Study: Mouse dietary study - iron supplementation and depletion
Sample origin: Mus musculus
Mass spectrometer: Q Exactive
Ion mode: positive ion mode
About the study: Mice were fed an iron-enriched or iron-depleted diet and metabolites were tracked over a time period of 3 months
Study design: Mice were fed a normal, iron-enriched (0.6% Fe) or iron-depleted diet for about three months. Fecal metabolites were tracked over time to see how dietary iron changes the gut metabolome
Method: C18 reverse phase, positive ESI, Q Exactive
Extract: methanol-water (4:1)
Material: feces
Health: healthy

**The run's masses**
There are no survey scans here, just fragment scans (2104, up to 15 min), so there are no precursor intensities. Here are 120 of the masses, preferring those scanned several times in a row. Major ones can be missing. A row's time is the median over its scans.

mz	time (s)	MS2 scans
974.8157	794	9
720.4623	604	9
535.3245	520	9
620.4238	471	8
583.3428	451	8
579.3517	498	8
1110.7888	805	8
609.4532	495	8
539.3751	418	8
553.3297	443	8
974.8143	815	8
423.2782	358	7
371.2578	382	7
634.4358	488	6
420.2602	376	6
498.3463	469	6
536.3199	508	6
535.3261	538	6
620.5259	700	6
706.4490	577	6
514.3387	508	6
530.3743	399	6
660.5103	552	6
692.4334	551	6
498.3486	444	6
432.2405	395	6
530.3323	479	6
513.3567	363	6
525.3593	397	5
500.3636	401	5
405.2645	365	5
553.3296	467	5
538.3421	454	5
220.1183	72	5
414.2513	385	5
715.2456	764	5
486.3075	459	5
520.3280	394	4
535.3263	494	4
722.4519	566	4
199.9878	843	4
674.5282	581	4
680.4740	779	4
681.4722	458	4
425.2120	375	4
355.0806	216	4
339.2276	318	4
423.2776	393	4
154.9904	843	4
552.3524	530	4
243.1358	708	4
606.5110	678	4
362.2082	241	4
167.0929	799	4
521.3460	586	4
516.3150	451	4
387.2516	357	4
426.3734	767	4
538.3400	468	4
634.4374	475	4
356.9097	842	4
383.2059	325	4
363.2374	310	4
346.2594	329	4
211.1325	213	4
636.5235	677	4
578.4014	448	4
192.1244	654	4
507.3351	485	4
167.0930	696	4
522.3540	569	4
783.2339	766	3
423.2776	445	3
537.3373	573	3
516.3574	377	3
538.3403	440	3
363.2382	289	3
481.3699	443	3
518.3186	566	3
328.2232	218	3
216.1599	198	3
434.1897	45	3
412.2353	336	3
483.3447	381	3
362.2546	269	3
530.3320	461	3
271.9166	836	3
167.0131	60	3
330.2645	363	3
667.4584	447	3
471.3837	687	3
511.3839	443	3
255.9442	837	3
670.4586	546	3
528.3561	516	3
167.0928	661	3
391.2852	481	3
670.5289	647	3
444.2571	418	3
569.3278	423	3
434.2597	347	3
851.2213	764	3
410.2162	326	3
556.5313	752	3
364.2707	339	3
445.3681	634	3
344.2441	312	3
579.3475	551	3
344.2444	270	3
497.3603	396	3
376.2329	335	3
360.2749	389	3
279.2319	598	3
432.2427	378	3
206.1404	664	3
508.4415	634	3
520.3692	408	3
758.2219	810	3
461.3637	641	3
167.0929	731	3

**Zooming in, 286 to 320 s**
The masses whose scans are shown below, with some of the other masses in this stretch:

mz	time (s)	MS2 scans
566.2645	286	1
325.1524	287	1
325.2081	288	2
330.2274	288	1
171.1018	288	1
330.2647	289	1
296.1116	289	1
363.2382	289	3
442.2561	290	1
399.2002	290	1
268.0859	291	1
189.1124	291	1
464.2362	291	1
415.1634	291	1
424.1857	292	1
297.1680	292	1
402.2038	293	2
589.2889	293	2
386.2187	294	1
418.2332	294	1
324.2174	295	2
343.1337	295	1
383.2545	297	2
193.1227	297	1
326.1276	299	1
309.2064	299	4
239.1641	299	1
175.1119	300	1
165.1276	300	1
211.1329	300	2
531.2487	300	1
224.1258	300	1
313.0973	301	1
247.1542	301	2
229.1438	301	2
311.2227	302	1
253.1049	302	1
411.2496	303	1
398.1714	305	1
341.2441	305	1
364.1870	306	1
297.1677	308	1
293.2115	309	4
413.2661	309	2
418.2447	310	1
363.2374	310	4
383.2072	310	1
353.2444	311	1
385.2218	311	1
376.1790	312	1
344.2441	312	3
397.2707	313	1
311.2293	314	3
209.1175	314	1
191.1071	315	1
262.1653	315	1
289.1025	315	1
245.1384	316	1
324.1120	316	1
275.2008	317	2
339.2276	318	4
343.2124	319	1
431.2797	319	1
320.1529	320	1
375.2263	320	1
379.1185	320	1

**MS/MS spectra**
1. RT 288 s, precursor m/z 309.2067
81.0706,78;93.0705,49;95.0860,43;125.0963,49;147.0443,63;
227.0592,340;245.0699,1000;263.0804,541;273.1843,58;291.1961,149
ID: Composition C18H29O4+; not identified further. Much of the strong signal is not assigned to this ion.

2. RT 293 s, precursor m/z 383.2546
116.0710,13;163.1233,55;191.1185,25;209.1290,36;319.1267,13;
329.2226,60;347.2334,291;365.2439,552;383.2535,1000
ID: Likely formula C20H34N2O5 ([M+H]+, ion C20H35N2O5+).
Ranked candidates for C20H34N2O5 [M+H]+: 18% CCCCCC(O)c1c(C=CC(O)C(O)CCCC(=O)OC)nc(C)n1C; 6% CC1(C(O)CCN2C(=O)NC(=O)C2CCCCCCC(=O)O)CCCCC1; 6% CC1(CCCCCCC(=O)O)C(=O)NC(=O)N1CCC(O)C1CCCCC1; 4% CC1CCC(C(O)CCn2c(CCCCCCC(=O)O)c(O)[nH]c2=O)CC1; 66% not listed

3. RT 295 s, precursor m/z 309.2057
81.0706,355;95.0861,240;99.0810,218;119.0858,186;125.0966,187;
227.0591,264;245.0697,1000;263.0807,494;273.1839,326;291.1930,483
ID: Composition C18H29O4+; not identified further.

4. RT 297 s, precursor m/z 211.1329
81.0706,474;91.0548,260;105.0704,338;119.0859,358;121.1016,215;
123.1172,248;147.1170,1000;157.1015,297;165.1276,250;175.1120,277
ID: Composition C12H19O3+; not identified further. May be an in-source fragment.

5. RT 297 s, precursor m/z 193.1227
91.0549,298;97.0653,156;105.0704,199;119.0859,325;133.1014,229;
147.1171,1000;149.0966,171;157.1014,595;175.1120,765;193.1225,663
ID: Composition C12H17O2+; not identified further. May be an in-source fragment.

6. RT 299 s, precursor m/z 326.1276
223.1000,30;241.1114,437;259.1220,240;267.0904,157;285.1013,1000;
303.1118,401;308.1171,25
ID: Likely metal adduct ion.

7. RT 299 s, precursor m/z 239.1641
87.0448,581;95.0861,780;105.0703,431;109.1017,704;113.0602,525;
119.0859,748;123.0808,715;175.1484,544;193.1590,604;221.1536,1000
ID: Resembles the [M+H-H2O]+ spectrum of 5-hydroxyculmorin (CC1(C)C(O)CCC2(C)C3C(O)CC2(C)C(O)C31, m/z 237.1849); the precursor differs by +O -CH2. That gives C14H23O3+. Treat the relationship as a lead only.

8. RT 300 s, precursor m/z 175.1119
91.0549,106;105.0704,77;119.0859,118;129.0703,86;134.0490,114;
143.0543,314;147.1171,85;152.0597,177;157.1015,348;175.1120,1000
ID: Best ion formula, uncertain: C12H15O+. May be an in-source fragment.

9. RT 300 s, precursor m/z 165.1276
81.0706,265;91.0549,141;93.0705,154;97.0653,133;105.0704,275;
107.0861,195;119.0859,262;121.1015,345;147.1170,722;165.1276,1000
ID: Composition C11H17O+; not identified further. Class: Organooxygen compounds. May be an in-source fragment.

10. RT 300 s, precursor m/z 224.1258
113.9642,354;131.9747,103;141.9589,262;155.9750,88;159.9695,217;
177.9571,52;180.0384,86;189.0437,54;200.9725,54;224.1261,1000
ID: Likely inorganic or metal-containing ion.

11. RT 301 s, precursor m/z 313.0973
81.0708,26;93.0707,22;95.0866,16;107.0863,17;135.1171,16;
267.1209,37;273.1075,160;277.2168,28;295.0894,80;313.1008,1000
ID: Small ions: 107.0863 C8H11+, 95.0866 C7H11+, 93.0707 C7H9+, 81.0708 C6H9+.

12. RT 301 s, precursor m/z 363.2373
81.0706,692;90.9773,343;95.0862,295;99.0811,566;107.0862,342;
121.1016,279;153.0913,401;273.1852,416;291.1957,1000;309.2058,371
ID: Assigned ions: 291.1957 C18H27O3+, 99.0811 C6H11O+, 81.0706 C6H9+. Likely formula C18H34O7 ([M+H]+, ion C18H35O7+).

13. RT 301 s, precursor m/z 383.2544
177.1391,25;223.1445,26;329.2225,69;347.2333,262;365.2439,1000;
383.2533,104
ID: Likely formula C20H34N2O5 ([M+H]+, ion C20H35N2O5+).
Ranked candidates for C20H34N2O5 [M+H]+: 18% CCCCCC(O)c1c(C=CC(O)C(O)CCCC(=O)OC)nc(C)n1C; 6% CC1(C(O)CCN2C(=O)NC(=O)C2CCCCCCC(=O)O)CCCCC1; 6% CC1(CCCCCCC(=O)O)C(=O)NC(=O)N1CCC(O)C1CCCCC1; 4% CC1CCC(C(O)CCn2c(CCCCCCC(=O)O)c(O)[nH]c2=O)CC1; 66% not listed

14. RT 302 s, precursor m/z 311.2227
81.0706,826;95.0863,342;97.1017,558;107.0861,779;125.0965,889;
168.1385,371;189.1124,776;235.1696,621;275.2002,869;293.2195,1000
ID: Best ion formula, uncertain: C18H31O4+.

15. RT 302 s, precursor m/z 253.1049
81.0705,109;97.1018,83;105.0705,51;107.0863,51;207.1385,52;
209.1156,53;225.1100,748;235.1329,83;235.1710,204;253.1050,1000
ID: Best ion formula, uncertain: C11H18NaO5+. This scan alone may not settle the call.

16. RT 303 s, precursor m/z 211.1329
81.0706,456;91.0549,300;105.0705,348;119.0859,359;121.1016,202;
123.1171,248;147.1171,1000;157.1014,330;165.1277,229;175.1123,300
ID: Fragment formulas: 147.1171 C11H15+, 81.0706 C6H9+. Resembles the [M+H]+ spectrum of FA 12:2;O2 (m/z 229.1434); the precursor differs by -H2O. That gives C12H19O3+. The link is tentative.

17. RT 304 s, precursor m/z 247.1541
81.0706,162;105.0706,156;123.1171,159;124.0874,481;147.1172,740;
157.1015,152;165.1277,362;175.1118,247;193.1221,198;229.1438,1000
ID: Likely formula C12H22O5 ([M+H]+, ion C12H23O5+).
Ranked candidates for C12H22O5 [M+H]+: 43% 3-hydroxydodecanedioic acid, O=C(O)CCCCCCCCC(O)CC(=O)O; 8% 6-hydroxydodecanedioic acid, O=C(O)CCCCCC(O)CCCCC(=O)O; 5% 5-hydroxydodecanedioic acid, O=C(O)CCCCCCC(O)CCCC(=O)O; 44% not listed

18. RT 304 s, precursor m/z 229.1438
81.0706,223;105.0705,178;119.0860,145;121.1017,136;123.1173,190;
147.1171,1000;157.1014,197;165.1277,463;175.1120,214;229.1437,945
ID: Elutes with scan 17, and together they fit one molecule, C12H22O5, as [M+H]+ there and [M+H-H2O]+ here. From this scan alone: Tentative: FA 12:2;O2 (C12H20O4, [M+H]+). Compound class: fatty acid.

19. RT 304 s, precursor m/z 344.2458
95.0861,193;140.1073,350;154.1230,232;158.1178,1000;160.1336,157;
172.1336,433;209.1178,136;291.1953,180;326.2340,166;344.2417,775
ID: Small ions: 95.0861 C7H11+.

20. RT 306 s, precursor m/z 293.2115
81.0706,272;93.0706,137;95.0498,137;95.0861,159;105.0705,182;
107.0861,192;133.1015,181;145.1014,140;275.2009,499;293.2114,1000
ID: Assigned product ions: 275.2009 C18H27O2+, 107.0861 C8H11+, 81.0706 C6H9+. Composition C18H29O3+; not identified further. Class: Fatty Acyls.

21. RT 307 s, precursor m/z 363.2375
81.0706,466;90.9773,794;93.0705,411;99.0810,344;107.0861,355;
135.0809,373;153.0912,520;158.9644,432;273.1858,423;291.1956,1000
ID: Likely formula C18H34O7 ([M+H]+, ion C18H35O7+).

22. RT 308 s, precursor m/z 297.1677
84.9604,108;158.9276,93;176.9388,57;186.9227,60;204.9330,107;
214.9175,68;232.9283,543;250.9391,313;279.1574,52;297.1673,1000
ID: Likely inorganic or metal-containing ion.

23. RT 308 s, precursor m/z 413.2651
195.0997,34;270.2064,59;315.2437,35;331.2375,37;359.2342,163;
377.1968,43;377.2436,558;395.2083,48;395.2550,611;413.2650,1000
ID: Fragment formulas: 395.2550 C21H35N2O5+, 377.2436 C21H33N2O4+, 359.2342 C21H31N2O3+, 270.2064 C15H28NO3+. Ion C21H37N2O6+; neutral C21H36N2O6, RDBE 5; structure open.

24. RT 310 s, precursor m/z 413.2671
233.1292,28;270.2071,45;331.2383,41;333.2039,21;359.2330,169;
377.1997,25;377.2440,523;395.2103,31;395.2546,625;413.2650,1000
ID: Ranked ion formulas (unconfirmed): C21H37N2O6+, score 0.23.

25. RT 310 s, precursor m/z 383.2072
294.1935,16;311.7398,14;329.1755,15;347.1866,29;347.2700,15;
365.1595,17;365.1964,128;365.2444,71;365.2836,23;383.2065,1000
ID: Losses from the precursor: H2O to 365.1964, 2 H2O to 347.1866, 3 H2O to 329.1755.

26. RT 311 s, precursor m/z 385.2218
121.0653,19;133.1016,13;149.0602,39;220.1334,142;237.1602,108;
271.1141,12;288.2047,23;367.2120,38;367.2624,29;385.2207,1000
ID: Best ion formula, uncertain: C18H34NaO7+. Another ion of the same compound would help confirm this.

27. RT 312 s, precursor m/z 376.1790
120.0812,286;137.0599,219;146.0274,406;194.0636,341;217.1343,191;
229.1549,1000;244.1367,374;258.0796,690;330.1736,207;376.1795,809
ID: Losses from the precursor: CH2O2 to 330.1736, C5H8O4 to 244.1367. Small ions: 120.0812 C8H10N+.

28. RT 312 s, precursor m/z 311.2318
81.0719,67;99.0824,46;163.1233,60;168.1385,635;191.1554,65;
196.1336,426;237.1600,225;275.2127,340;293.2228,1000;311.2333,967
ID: Likely formula C17H30N2O3 ([M+H]+, ion C17H31N2O3+).

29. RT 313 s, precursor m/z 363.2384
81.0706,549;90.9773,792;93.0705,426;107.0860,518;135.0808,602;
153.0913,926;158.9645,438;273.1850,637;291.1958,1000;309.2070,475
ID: Likely formula C18H34O7 ([M+H]+, ion C18H35O7+).

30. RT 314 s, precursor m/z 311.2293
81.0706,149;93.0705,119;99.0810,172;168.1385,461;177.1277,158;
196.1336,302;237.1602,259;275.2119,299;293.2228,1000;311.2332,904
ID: Small ions: 99.0810 C6H11O+, 93.0705 C7H9+, 81.0706 C6H9+.

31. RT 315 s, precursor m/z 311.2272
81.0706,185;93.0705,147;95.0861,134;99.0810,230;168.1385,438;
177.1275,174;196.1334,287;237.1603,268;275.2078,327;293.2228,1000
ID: Losses from the precursor: 2 H2O to 275.2078. Small ions: 99.0810 C6H11O+, 95.0861 C7H11+, 93.0705 C7H9+, 81.0706 C6H9+.

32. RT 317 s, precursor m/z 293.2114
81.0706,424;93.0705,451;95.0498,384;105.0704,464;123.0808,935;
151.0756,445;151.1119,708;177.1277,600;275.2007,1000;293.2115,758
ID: Assigned ions: 275.2007 C18H27O2+, 151.1119 C10H15O+, 123.0808 C8H11O+. Composition C18H29O3+; not identified further. Class: Fatty Acyls.

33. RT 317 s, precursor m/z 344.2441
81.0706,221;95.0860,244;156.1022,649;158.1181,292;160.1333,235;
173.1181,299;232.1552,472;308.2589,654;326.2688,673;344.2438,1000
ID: Best ion formula, uncertain: C18H34NO5+.

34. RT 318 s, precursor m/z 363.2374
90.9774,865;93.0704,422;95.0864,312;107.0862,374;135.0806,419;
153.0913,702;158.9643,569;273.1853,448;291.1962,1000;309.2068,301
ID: Fragments: 291.1962 C18H27O3+, 153.0913 C9H13O2+. Likely formula C18H34O7 ([M+H]+, ion C18H35O7+).

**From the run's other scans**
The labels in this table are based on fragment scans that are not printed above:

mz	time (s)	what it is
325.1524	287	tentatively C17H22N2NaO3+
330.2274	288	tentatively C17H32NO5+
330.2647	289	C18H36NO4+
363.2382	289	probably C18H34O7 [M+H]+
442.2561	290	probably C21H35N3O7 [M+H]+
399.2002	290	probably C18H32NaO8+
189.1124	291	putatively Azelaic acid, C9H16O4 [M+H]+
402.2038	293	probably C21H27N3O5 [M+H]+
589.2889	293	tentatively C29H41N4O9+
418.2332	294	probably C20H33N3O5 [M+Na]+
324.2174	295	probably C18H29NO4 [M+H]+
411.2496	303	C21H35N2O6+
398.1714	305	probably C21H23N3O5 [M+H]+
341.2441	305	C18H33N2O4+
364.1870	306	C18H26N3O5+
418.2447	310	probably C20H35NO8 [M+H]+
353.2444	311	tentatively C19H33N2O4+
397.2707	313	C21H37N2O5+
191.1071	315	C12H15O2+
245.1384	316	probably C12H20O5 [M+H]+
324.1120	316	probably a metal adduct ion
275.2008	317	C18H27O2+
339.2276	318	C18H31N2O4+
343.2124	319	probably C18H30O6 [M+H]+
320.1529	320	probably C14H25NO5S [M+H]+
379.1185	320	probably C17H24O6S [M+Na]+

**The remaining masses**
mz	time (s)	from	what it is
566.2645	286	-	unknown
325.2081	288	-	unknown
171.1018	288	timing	probably [M+H-H2O]+ of the molecule that gives 189.1124 (putatively Azelaic acid)
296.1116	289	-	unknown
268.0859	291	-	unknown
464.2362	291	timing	probably [M+Na]+ of the molecule that gives 442.2561 (C21H35N3O7)
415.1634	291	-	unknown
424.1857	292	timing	probably [M+Na]+ of the molecule that gives 402.2038 (C21H27N3O5)
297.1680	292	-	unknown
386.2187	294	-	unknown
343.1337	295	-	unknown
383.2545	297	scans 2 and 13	probably C20H34N2O5 [M+H]+
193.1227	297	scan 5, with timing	probably [M+H-2H2O]+ of the molecule that gives 229.1438 (tentatively FA 12:2;O2 or an isomer)
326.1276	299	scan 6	probably a metal adduct ion
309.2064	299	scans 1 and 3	probably C18H29O4+ (the spectrum may be mixed)
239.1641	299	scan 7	C14H23O3+
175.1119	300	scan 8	tentatively C12H15O+
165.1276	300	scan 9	C11H17O+
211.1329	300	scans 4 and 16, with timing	probably [M+H-H2O]+ of the molecule that gives 229.1438 (tentatively FA 12:2;O2 or an isomer)
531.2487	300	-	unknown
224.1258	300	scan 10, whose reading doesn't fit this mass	unknown
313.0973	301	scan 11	unknown
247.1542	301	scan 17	probably C12H22O5 [M+H]+
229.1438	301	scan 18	tentatively FA 12:2;O2 or an isomer, C12H20O4 [M+H]+
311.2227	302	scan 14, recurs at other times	tentatively C18H31O4+ (perhaps background, or a peak's tail)
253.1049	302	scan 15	tentatively C11H18NaO5+
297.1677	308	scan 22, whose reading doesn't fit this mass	unknown
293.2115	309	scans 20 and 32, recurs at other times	C18H29O3+ (perhaps background, or a peak's tail)
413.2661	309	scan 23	C21H37N2O6+
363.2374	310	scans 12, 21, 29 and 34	probably C18H34O7 [M+H]+
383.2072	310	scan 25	unknown
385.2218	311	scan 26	tentatively C18H34NaO7+
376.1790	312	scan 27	unknown
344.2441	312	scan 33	tentatively C18H34NO5+
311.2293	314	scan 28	probably C17H30N2O3 [M+H]+
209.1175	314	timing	probably [M+H-2H2O]+ of the molecule that gives 245.1384 (C12H20O5)
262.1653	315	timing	probably [M+NH4]+ of the molecule that gives 245.1384 (C12H20O5)
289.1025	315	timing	probably [M+2Na-H]+ of the molecule that gives 245.1384 (C12H20O5)
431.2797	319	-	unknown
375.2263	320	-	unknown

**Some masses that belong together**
- At 290 s, 2 masses probably come from one molecule, C21H35N3O7: 442.2561 [M+H]+ and 464.2362 [M+Na]+.
- At 291 s, 2 masses probably come from one molecule, putatively Azelaic acid (C9H16O4): 189.1124 [M+H]+ and 171.1018 [M+H-H2O]+.
- At 293 s, 2 masses probably come from one molecule, C21H27N3O5: 402.2038 [M+H]+ and 424.1857 [M+Na]+.
- At 301 s, 3 masses probably come from one molecule, tentatively FA 12:2;O2 or an isomer (C12H20O4): 229.1438 [M+H]+, 211.1329 [M+H-H2O]+ and 193.1227 [M+H-2H2O]+.
- At 316 s, 4 masses probably come from one molecule, C12H20O5: 245.1384 [M+H]+, 262.1653 [M+NH4]+, 209.1175 [M+H-2H2O]+ and 289.1025 [M+2Na-H]+.